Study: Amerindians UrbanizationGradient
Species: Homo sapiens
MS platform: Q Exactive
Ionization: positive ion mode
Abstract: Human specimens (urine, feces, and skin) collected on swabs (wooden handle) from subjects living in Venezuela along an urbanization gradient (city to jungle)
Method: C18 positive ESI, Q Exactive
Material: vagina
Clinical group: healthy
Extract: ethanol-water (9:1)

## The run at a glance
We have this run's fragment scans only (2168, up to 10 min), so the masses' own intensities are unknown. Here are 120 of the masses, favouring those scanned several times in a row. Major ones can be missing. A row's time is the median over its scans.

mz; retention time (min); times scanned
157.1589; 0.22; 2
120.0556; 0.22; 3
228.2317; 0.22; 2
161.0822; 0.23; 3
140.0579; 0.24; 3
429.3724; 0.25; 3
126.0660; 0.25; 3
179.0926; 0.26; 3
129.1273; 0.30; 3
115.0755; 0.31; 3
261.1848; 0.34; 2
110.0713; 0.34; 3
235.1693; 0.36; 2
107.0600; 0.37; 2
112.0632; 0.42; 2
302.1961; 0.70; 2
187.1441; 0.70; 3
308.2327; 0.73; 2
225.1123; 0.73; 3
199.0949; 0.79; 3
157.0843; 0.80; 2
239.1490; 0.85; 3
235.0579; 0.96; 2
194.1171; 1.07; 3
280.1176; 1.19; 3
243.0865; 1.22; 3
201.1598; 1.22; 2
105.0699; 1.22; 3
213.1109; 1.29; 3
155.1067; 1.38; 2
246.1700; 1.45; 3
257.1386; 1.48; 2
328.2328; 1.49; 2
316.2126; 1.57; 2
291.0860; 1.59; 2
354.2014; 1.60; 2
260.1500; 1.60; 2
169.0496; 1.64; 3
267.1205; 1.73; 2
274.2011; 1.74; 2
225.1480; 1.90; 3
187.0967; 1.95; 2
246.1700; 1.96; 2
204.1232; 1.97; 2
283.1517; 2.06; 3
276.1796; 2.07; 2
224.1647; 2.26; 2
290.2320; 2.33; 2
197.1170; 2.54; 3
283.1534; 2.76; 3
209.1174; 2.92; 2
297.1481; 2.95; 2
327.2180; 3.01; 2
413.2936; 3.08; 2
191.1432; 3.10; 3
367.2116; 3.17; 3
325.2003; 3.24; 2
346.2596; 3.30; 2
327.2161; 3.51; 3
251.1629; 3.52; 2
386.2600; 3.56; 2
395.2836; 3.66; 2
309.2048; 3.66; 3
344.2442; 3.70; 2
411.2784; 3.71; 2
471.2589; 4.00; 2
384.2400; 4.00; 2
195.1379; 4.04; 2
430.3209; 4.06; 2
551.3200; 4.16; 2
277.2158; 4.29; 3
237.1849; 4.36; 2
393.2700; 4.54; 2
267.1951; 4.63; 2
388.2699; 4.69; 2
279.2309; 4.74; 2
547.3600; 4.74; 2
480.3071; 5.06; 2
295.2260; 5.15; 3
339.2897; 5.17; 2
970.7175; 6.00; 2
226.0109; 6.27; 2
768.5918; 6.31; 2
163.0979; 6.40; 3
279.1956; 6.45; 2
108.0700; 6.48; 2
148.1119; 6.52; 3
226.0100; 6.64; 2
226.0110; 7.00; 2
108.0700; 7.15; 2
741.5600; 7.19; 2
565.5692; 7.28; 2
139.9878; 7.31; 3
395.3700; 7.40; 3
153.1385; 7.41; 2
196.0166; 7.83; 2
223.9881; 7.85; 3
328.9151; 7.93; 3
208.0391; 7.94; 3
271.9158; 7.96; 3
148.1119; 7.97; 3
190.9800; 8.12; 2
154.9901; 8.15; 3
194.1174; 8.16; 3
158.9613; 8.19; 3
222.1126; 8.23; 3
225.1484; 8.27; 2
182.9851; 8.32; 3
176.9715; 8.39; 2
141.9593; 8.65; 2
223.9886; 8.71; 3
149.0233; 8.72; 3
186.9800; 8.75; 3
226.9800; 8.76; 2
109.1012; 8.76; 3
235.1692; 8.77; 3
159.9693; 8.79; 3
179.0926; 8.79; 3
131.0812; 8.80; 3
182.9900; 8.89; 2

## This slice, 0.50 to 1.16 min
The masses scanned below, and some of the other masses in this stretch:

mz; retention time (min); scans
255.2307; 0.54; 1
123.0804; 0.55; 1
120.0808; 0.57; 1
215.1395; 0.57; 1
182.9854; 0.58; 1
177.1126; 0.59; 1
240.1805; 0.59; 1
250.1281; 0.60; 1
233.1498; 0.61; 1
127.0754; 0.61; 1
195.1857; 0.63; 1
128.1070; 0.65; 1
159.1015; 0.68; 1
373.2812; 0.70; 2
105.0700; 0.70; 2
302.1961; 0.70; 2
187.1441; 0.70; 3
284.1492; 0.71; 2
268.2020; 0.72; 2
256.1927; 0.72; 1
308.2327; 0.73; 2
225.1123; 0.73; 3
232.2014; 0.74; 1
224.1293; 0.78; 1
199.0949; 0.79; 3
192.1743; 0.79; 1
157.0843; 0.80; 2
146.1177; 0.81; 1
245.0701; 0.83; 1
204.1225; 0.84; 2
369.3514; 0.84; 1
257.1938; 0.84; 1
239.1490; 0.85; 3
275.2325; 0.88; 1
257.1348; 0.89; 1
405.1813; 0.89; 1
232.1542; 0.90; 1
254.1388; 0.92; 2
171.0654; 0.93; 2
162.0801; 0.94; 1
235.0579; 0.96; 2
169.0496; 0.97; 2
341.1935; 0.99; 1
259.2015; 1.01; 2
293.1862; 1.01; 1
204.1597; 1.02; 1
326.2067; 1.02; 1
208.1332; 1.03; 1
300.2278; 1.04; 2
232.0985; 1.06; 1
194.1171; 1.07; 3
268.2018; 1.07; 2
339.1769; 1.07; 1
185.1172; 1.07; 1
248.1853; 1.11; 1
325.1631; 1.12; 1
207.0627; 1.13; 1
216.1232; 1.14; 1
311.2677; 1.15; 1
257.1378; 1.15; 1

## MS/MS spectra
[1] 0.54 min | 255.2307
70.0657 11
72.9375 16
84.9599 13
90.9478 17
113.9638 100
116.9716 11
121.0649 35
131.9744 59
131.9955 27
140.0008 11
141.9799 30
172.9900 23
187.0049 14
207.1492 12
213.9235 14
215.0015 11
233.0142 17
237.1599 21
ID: No formula scored well. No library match.

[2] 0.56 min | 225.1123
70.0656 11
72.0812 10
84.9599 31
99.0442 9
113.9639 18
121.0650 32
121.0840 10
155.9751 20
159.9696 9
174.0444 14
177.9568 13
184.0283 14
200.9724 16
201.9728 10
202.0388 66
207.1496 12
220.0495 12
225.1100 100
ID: Low-mass fragments fit 72.0812 C4H10N+, 70.0656 C4H8N+. Commonly read as 70.0656 (proline immonium), though other structures fit. No formula scored well. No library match.

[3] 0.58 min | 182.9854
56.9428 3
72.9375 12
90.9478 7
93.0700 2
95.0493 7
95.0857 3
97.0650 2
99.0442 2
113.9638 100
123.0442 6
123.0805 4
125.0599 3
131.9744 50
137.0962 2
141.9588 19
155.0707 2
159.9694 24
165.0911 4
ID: Probably not a sample metabolite as such: iron adduct ion, FeC5H7N2O2+. This scan alone may not settle the call.

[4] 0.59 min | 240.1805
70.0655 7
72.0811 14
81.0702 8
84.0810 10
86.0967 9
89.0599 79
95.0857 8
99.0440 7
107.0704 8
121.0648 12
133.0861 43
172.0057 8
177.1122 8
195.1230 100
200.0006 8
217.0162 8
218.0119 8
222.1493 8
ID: Likely formula C10H22O5 ([M+NH4]+, ion C10H26NO5+). This scan alone may not settle the call.
Peaks: 81.0702: C6H9+; 89.0599: C4H9O2+; 95.0857: C7H11+; 99.0440: C5H7O2+; 107.0704: C4H11O3+ (C6H15NO2 lost); 121.0648: C8H9O+; 177.1122: C8H17O4+; 195.1230: C8H19O5+ (C2H7N lost)
Chance of each structure for C10H22O5 [M+NH4]+: 3,6,9,12-Tetraoxatetradecan-1-ol, CCOCCOCCOCCOCCO: 0.23; none of these: 0.77

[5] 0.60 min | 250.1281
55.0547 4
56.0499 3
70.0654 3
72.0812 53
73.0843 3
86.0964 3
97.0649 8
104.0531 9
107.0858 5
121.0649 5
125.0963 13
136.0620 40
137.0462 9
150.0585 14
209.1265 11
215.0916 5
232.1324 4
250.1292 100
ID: Low-mass fragments fit 107.0858 C8H11+, 86.0964 C5H12N+, 72.0812 C4H10N+, 70.0654 C4H8N+, 56.0499 C3H6N+, 55.0547 C4H7+. No formula scored well. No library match.

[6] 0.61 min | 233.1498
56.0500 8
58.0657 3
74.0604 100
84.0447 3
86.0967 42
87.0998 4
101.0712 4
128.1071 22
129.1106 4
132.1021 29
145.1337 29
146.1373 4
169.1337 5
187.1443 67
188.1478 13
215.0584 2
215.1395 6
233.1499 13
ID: Likely formula C10H20N2O4 ([M+H]+, ion C10H21N2O4+).
Peaks: 56.0500: C3H6N+ (C7H15NO4 lost); 74.0604: C3H8NO+ (C7H13NO3 lost); 86.0967: C5H12N+ (C5H9NO4 lost); 128.1071: C7H14NO+ (C3H7NO3 lost); 132.1021: C6H14NO2+ (C4H7NO2 lost); 145.1337: C7H17N2O+ (C3H4O3 lost); 169.1337: C9H17N2O+ (CH2O2 + H2O lost); 187.1443: C9H19N2O2+ (CH2O2 lost); 215.1395: C10H19N2O3+ (H2O lost); 233.1499: precursor

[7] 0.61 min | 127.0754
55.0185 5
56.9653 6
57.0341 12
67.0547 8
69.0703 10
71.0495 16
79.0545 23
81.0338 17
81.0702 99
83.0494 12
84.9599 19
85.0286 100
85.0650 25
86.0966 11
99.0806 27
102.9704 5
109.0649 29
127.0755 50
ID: Precursor loses H2O to 109.0649, CO to 99.0806, C3H6 to 85.0286, CH2O2 to 81.0702. Low-mass fragments fit 85.0650 C5H9O+, 85.0286 C4H5O2+, 83.0494 C5H7O+, 81.0702 C6H9+, 81.0338 C5H5O+, 79.0545 C6H7+, 71.0495 C4H7O+, 69.0703 C5H9+, 67.0547 C5H7+, 57.0341 C3H5O+. No formula scored well. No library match.

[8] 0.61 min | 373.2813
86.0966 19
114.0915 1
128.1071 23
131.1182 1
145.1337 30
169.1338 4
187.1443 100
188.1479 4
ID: Ion formula C18H37N4O4+; adduct and structure open.
Peaks: 86.0966: C5H12N+; 128.1071: C7H14NO+; 145.1337: C7H17N2O+; 187.1443: C9H19N2O2+ (C9H18N2O2 lost)

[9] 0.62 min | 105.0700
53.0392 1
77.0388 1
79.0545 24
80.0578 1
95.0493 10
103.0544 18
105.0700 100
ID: Ion formula C8H9+; adduct and structure open.

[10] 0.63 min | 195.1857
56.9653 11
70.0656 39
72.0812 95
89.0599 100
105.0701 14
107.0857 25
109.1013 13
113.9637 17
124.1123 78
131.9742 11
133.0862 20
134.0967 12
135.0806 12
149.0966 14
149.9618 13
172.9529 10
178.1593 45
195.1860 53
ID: Ion formula probably C12H23N2+.
Peaks: 70.0656: C4H8N+ (C8H15N lost); 72.0812: C4H10N+ (C8H13N lost); 105.0701: C8H9+; 107.0857: C8H11+ (C4H12N2 lost); 109.1013: C8H13+ (C4H10N2 lost); 124.1123: C8H14N+ (C4H9N lost); 178.1593: C12H20N+ (NH3 lost); 195.1860: precursor

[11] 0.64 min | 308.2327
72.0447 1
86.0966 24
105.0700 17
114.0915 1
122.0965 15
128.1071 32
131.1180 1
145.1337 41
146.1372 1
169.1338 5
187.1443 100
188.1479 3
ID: Ranked ion formulas (unconfirmed): C17H30N3O2+, score 0.75. If right, neutral C17H29N3O2, [M+H]+. If C17H30N3O2+: peaks explained: 187.1443 C9H19N2O2+, 169.1338 C9H17N2O+, 145.1337 C7H17N2O+, 128.1071 C7H14NO+, 122.0965 C8H12N+, 105.0700 C8H9+, 86.0966 C5H12N+. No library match.

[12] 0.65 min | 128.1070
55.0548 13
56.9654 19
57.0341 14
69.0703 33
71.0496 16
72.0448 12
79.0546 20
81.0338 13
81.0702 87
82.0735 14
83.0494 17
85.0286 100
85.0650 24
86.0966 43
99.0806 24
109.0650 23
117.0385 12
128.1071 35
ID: Ion formula C7H14NO+; adduct and structure open. May be an in-source fragment.
Peaks: 55.0548: C4H7+ (C3H7NO lost); 57.0341: C3H5O+ (C4H9N lost); 69.0703: C5H9+ (C2H5NO lost); 71.0496: C4H7O+ (C3H7N lost); 72.0448: C3H6NO+ (C4H8 lost); 79.0546: C6H7+; 81.0702: C6H9+ (CH5NO lost); 83.0494: C5H7O+ (C2H7N lost); 85.0650: C5H9O+ (C2H5N lost); 86.0966: C5H12N+ (C2H2O lost); 99.0806: C6H11O+ (CH3N lost); 128.1071: precursor

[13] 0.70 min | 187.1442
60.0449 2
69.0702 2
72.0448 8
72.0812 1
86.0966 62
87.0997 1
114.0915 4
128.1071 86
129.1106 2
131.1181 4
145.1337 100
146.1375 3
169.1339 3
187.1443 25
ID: Neutral formula C9H18N2O2 ([M+H]+); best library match N-(5-acetamidopentyl)acetamide, SMILES CC(=O)NCCCCCNC(C)=O.
Peaks: 60.0449: C2H6NO+ (C7H13NO lost); 69.0702: C5H9+ (C4H10N2O2 lost); 72.0448: C3H6NO+ (C6H13NO lost); 72.0812: C4H10N+ (C5H9NO2 lost); 86.0966: C5H12N+ (C4H7NO2 lost); 114.0915: C6H12NO+ (C3H7NO lost); 128.1071: C7H14NO+ (C2H5NO lost); 131.1181: C6H15N2O+ (C3H4O lost); 145.1337: C7H17N2O+ (C2H2O lost); 169.1339: C9H17N2O+ (H2O lost); 187.1443: precursor

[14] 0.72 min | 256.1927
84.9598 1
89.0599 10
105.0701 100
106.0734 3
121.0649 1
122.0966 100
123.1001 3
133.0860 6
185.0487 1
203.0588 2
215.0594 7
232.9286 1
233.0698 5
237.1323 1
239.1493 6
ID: Low-mass fragments fit 122.0966 C8H12N+, 89.0599 C4H9O2+. No formula scored well. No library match.

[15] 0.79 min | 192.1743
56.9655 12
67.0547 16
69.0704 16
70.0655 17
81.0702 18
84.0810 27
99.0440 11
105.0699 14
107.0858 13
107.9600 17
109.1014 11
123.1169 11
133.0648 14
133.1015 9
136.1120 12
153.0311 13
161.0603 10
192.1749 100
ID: Ion formula probably C13H22N+.
Peaks: 67.0547: C5H7+ (C8H15N lost); 69.0704: C5H9+ (C8H13N lost); 70.0655: C4H8N+ (C9H14 lost); 81.0702: C6H9+ (C7H13N lost); 84.0810: C5H10N+ (C8H12 lost); 105.0699: C8H9+ (C5H13N lost); 107.0858: C8H11+ (C5H11N lost); 109.1014: C8H13+ (C5H9N lost); 123.1169: C9H15+ (C4H7N lost); 136.1120: C9H14N+ (C4H8 lost); 192.1749: precursor

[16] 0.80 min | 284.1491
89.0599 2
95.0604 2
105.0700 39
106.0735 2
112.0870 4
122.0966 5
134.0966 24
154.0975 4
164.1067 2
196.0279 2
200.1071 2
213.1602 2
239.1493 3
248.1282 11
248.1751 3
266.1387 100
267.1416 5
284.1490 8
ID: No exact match. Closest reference: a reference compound, OCC(O)C(O)C(O)C(CO)NCCc1ccccc1 ([M+H]+ 286.1649), shifted by -2.0157 (-H2). (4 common, 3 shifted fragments) Formula C14H21NO5, [M+H]+. Probably two fewer hydrogens (one more ring or double bond); the site is not known. The formula is firmer than the structure.
Peaks: 105.0700: C8H9+ (C6H13NO5 lost); 122.0966: C8H12N+ (C6H10O5 lost); 134.0966: C9H12N+ (C5H10O5 lost); 164.1067: C10H14NO+ (C4H8O4 lost); 248.1282: C14H18NO3+ (2 H2O lost); 266.1387: C14H20NO4+ (H2O lost); 284.1490: precursor

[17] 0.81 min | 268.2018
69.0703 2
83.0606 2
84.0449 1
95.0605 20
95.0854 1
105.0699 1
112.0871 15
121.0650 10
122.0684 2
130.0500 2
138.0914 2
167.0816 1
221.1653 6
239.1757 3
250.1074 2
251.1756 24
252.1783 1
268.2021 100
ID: Likely formula C14H25N3O2 ([M+H]+, ion C14H26N3O2+).
Peaks: 69.0703: C5H9+ (C9H17N3O2 lost); 83.0606: C4H7N2+ (C10H19NO2 lost); 84.0449: C4H6NO+ (C10H20N2O lost); 95.0605: C5H7N2+ (C9H19NO2 lost); 95.0854: C7H11+ (C7H15N3O2 lost); 105.0699: C8H9+ (C6H17N3O2 lost); 112.0871: C5H10N3+ (C9H16O2 lost); 121.0650: C8H9O+ (C6H17N3O lost); 138.0914: C8H12NO+ (C6H14N2O lost); 167.0816: C8H11N2O2+ (C6H15N lost); 221.1653: C13H21N2O+ (CH5NO lost); 239.1757: C13H23N2O2+ (CH3N lost); 251.1756: C14H23N2O2+ (NH3 lost); 268.2021: precursor

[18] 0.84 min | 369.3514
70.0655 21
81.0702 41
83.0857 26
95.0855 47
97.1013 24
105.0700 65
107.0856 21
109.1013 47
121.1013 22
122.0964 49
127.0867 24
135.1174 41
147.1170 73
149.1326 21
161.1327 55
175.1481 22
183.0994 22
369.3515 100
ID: The ion is best explained as C27H45+.
Peaks: 81.0702: C6H9+; 83.0857: C6H11+; 95.0855: C7H11+; 97.1013: C7H13+; 105.0700: C8H9+; 107.0856: C8H11+; 109.1013: C8H13+; 135.1174: C10H15+; 147.1170: C11H15+; 149.1326: C11H17+; 161.1327: C12H17+; 175.1481: C13H19+ (C14H26 lost); 369.3515: precursor

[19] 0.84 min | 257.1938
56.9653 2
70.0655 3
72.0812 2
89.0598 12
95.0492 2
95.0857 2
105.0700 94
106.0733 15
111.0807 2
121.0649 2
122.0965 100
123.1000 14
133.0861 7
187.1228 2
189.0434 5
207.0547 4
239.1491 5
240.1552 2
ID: No formula scored well. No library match.

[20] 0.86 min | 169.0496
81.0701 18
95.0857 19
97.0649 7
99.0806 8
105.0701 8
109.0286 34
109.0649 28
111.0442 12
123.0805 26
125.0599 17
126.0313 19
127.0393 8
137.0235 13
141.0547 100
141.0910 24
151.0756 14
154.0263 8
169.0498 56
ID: Likely formula C8H8O4 ([M+H]+, ion C8H9O4+).
Peaks: 81.0701: C6H9+ (C2O4 lost); 97.0649: C6H9O+ (C2O3 lost); 109.0286: C6H5O2+ (C2H4O2 lost); 111.0442: C6H7O2+ (C2H2O2 lost); 125.0599: C7H9O2+ (CO2 lost); 126.0313: C6H6O3+•; 127.0393: C6H7O3+ (C2H2O lost); 137.0235: C7H5O3+ (CH4O lost); 141.0547: C7H9O3+ (CO lost); 169.0498: precursor
Chance of each structure for C8H8O4 [M+H]+: 2,6-Dimethoxyquinone, COC1=CC(=O)C=C(OC)C1=O: 0.18; 2,5-Dimethoxy-1,4-benzoquinone, COC1=CC(=O)C(OC)=CC1=O: 0.14; 4,5-dimethoxycyclohexa-3,5-diene-1,2-dione, COC1=CC(=O)C(=O)C=C1OC: 0.05; 3,5-dimethoxycyclohexa-3,5-diene-1,2-dione, COC1=CC(=O)C(=O)C(OC)=C1: 0.04; none of these: 0.59

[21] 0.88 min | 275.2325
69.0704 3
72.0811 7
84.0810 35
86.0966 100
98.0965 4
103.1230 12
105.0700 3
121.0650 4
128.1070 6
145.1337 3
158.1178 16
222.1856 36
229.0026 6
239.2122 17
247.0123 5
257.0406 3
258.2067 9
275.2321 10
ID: Likely formula C14H30N2O3 ([M+H]+, ion C14H31N2O3+).
Peaks: 72.0811: C4H10N+; 84.0810: C5H10N+ (C9H21NO3 lost); 86.0966: C5H12N+ (C9H19NO3 lost); 103.1230: C5H15N2+ (C9H16O3 lost); 121.0650: C8H9O+; 128.1070: C7H14NO+ (C7H17NO2 lost); 158.1178: C8H16NO2+ (C6H15NO lost); 222.1856: C14H24NO+ (2 H2O + NH3 lost); 239.2122: C14H27N2O+ (2 H2O lost); 258.2067: C14H28NO3+ (NH3 lost); 275.2321: precursor

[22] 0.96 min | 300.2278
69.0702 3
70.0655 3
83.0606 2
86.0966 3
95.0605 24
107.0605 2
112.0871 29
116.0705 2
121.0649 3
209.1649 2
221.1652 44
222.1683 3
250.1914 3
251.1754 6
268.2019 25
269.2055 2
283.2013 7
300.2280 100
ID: Ion formula probably C15H30N3O3+.
Peaks: 69.0702: C5H9+; 70.0655: C4H8N+; 83.0606: C4H7N2+; 86.0966: C5H12N+; 95.0605: C5H7N2+; 107.0605: C6H7N2+; 112.0871: C5H10N3+ (C10H20O3 lost); 116.0705: C5H10NO2+ (C10H20N2O lost); 121.0649: C8H9O+; 221.1652: C13H21N2O+; 250.1914: C14H24N3O+; 251.1754: C14H23N2O2+; 268.2019: C14H26N3O2+ (CH4O lost); 283.2013: C15H27N2O3+ (NH3 lost); 300.2280: precursor

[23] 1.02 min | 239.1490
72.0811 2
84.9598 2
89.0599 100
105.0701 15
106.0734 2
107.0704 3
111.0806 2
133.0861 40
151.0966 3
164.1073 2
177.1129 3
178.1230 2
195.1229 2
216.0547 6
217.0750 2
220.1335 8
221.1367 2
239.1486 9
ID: Ion formula C10H23O6+; adduct and structure open.
Peaks: 89.0599: C4H9O2+ (C6H14O4 lost); 105.0701: C8H9+; 239.1486: precursor

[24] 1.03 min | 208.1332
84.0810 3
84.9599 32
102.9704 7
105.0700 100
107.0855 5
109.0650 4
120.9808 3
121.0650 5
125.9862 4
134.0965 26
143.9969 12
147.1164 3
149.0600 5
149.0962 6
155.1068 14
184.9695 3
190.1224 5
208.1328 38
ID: Ion formula C12H18NO2+; adduct and structure open.
Peaks: 105.0700: C8H9+ (C4H9NO2 lost); 107.0855: C8H11+ (C4H7NO2 lost); 121.0650: C8H9O+ (C4H9NO lost); 134.0965: C9H12N+ (C3H6O2 lost); 149.0600: C9H9O2+ (C3H9N lost); 149.0962: C10H13O+ (C2H5NO lost); 155.1068: C9H15O2+ (C3H3N lost); 190.1224: C12H16NO+ (H2O lost); 208.1328: precursor

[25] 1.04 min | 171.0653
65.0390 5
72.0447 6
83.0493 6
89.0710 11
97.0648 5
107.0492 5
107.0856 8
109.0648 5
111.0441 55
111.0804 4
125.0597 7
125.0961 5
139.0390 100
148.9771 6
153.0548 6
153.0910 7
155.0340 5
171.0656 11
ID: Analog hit: 3,4-Dihydroxymandelic acid | O=C(O)C(O)c1ccc(O)c(O)c1 | [M+H-H2O]+ | delta +4.0313 | +H4. (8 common, 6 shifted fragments) That gives C8H11O4+. The formula is firmer than the structure.
Peaks: 65.0390: C5H5+ (C3H6O4 lost); 83.0493: C5H7O+ (C3H4O3 lost); 97.0648: C6H9O+ (C2H2O3 lost); 107.0492: C7H7O+ (CH2O2 + H2O lost); 109.0648: C7H9O+ (CH2O3 lost); 111.0441: C6H7O2+ (C2H4O2 lost); 125.0597: C7H9O2+ (CH2O2 lost); 139.0390: C7H7O3+ (CH4O lost); 153.0548: C8H9O3+ (H2O lost); 171.0656: precursor

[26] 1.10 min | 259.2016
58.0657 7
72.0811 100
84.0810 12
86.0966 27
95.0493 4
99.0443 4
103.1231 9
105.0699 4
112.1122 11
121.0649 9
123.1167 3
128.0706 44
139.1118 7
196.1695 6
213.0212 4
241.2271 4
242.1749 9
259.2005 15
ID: Likely formula C13H26N2O3 ([M+H]+, ion C13H27N2O3+).
Peaks: 58.0657: C3H8N+; 72.0811: C4H10N+ (C9H17NO3 lost); 84.0810: C5H10N+ (C8H17NO3 lost); 86.0966: C5H12N+ (C8H15NO3 lost); 95.0493: C6H7O+; 103.1231: C5H15N2+ (C8H12O3 lost); 112.1122: C7H14N+ (C6H13NO3 lost); 121.0649: C8H9O+; 128.0706: C6H10NO2+ (C7H17NO lost); 139.1118: C9H15O+ (C4H12N2O2 lost); 196.1695: C12H22NO+ (CH5NO2 lost); 242.1749: C13H24NO3+ (NH3 lost); 259.2005: precursor
Chance of each structure for C13H26N2O3 [M+H]+: NCCCCNC(=O)CCCCCCCC(=O)O (in silico): 0.15; none of these: 0.85

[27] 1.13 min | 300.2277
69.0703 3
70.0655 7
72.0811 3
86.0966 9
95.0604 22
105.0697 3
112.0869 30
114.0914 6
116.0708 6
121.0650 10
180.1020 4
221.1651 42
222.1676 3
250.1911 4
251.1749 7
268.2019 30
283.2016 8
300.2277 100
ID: Ion formula probably C15H30N3O3+.
Peaks: 69.0703: C5H9+; 70.0655: C4H8N+; 72.0811: C4H10N+; 86.0966: C5H12N+; 95.0604: C5H7N2+; 105.0697: C8H9+; 112.0869: C5H10N3+ (C10H20O3 lost); 116.0708: C5H10NO2+ (C10H20N2O lost); 121.0650: C8H9O+; 221.1651: C13H21N2O+; 250.1911: C14H24N3O+; 251.1749: C14H23N2O2+; 268.2019: C14H26N3O2+ (CH4O lost); 283.2016: C15H27N2O3+ (NH3 lost); 300.2277: precursor

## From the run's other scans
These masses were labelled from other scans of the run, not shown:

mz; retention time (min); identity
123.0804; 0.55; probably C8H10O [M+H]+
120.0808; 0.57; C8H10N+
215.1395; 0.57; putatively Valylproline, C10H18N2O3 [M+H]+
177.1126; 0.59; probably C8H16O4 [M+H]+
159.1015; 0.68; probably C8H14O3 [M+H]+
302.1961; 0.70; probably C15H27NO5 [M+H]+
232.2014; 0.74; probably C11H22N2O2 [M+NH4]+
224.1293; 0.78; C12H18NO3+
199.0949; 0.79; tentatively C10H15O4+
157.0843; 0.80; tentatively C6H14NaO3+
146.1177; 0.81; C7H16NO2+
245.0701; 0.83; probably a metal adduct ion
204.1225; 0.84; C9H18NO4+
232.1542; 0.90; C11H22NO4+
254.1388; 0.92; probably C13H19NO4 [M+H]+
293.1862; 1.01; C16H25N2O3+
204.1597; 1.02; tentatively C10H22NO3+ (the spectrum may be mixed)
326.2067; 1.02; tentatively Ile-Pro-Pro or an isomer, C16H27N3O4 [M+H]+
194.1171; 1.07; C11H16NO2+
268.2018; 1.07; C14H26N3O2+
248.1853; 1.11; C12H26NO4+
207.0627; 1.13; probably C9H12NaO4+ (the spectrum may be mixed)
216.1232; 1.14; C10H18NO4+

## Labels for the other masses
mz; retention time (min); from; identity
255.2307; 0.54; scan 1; unassigned
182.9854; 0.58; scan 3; probably an iron adduct ion
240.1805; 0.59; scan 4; probably C10H22O5 [M+NH4]+
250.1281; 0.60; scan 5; unassigned
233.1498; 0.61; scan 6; probably C10H20N2O4 [M+H]+
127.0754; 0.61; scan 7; unassigned
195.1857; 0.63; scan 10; tentatively C12H23N2+
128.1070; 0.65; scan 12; C7H14NO+
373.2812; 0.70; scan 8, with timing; probably [2M+H]+ of the molecule that gives 187.1441 (putatively N-(5-acetamidopentyl)acetamide)
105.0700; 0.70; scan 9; probably C8H9+
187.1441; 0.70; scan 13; putatively N-(5-acetamidopentyl)acetamide, C9H18N2O2 [M+H]+
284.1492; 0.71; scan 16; probably C14H21NO5 [M+H]+
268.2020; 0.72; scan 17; probably C14H25N3O2 [M+H]+
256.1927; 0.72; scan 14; unassigned
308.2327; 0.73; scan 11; unassigned
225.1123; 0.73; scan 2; unassigned
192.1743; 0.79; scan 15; tentatively C13H22N+
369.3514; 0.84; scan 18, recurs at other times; C27H45+ (perhaps background, or a peak's tail)
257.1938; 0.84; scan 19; unassigned
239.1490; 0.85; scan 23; C10H23O6+
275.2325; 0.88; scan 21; probably C14H30N2O3 [M+H]+
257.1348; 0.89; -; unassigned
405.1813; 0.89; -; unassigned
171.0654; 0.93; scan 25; C8H11O4+
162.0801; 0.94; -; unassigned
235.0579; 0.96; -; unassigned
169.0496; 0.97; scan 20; probably C8H8O4 [M+H]+
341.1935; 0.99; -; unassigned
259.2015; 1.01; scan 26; probably C13H26N2O3 [M+H]+
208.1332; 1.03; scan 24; C12H18NO2+
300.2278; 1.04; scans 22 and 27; tentatively C15H30N3O3+
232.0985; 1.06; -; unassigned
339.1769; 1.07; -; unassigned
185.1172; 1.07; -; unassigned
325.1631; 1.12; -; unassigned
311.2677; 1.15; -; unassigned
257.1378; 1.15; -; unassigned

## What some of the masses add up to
- At 0.70 min, 2 masses probably come from one molecule, putatively N-(5-acetamidopentyl)acetamide (C9H18N2O2): 187.1441 [M+H]+ and 373.2812 [2M+H]+.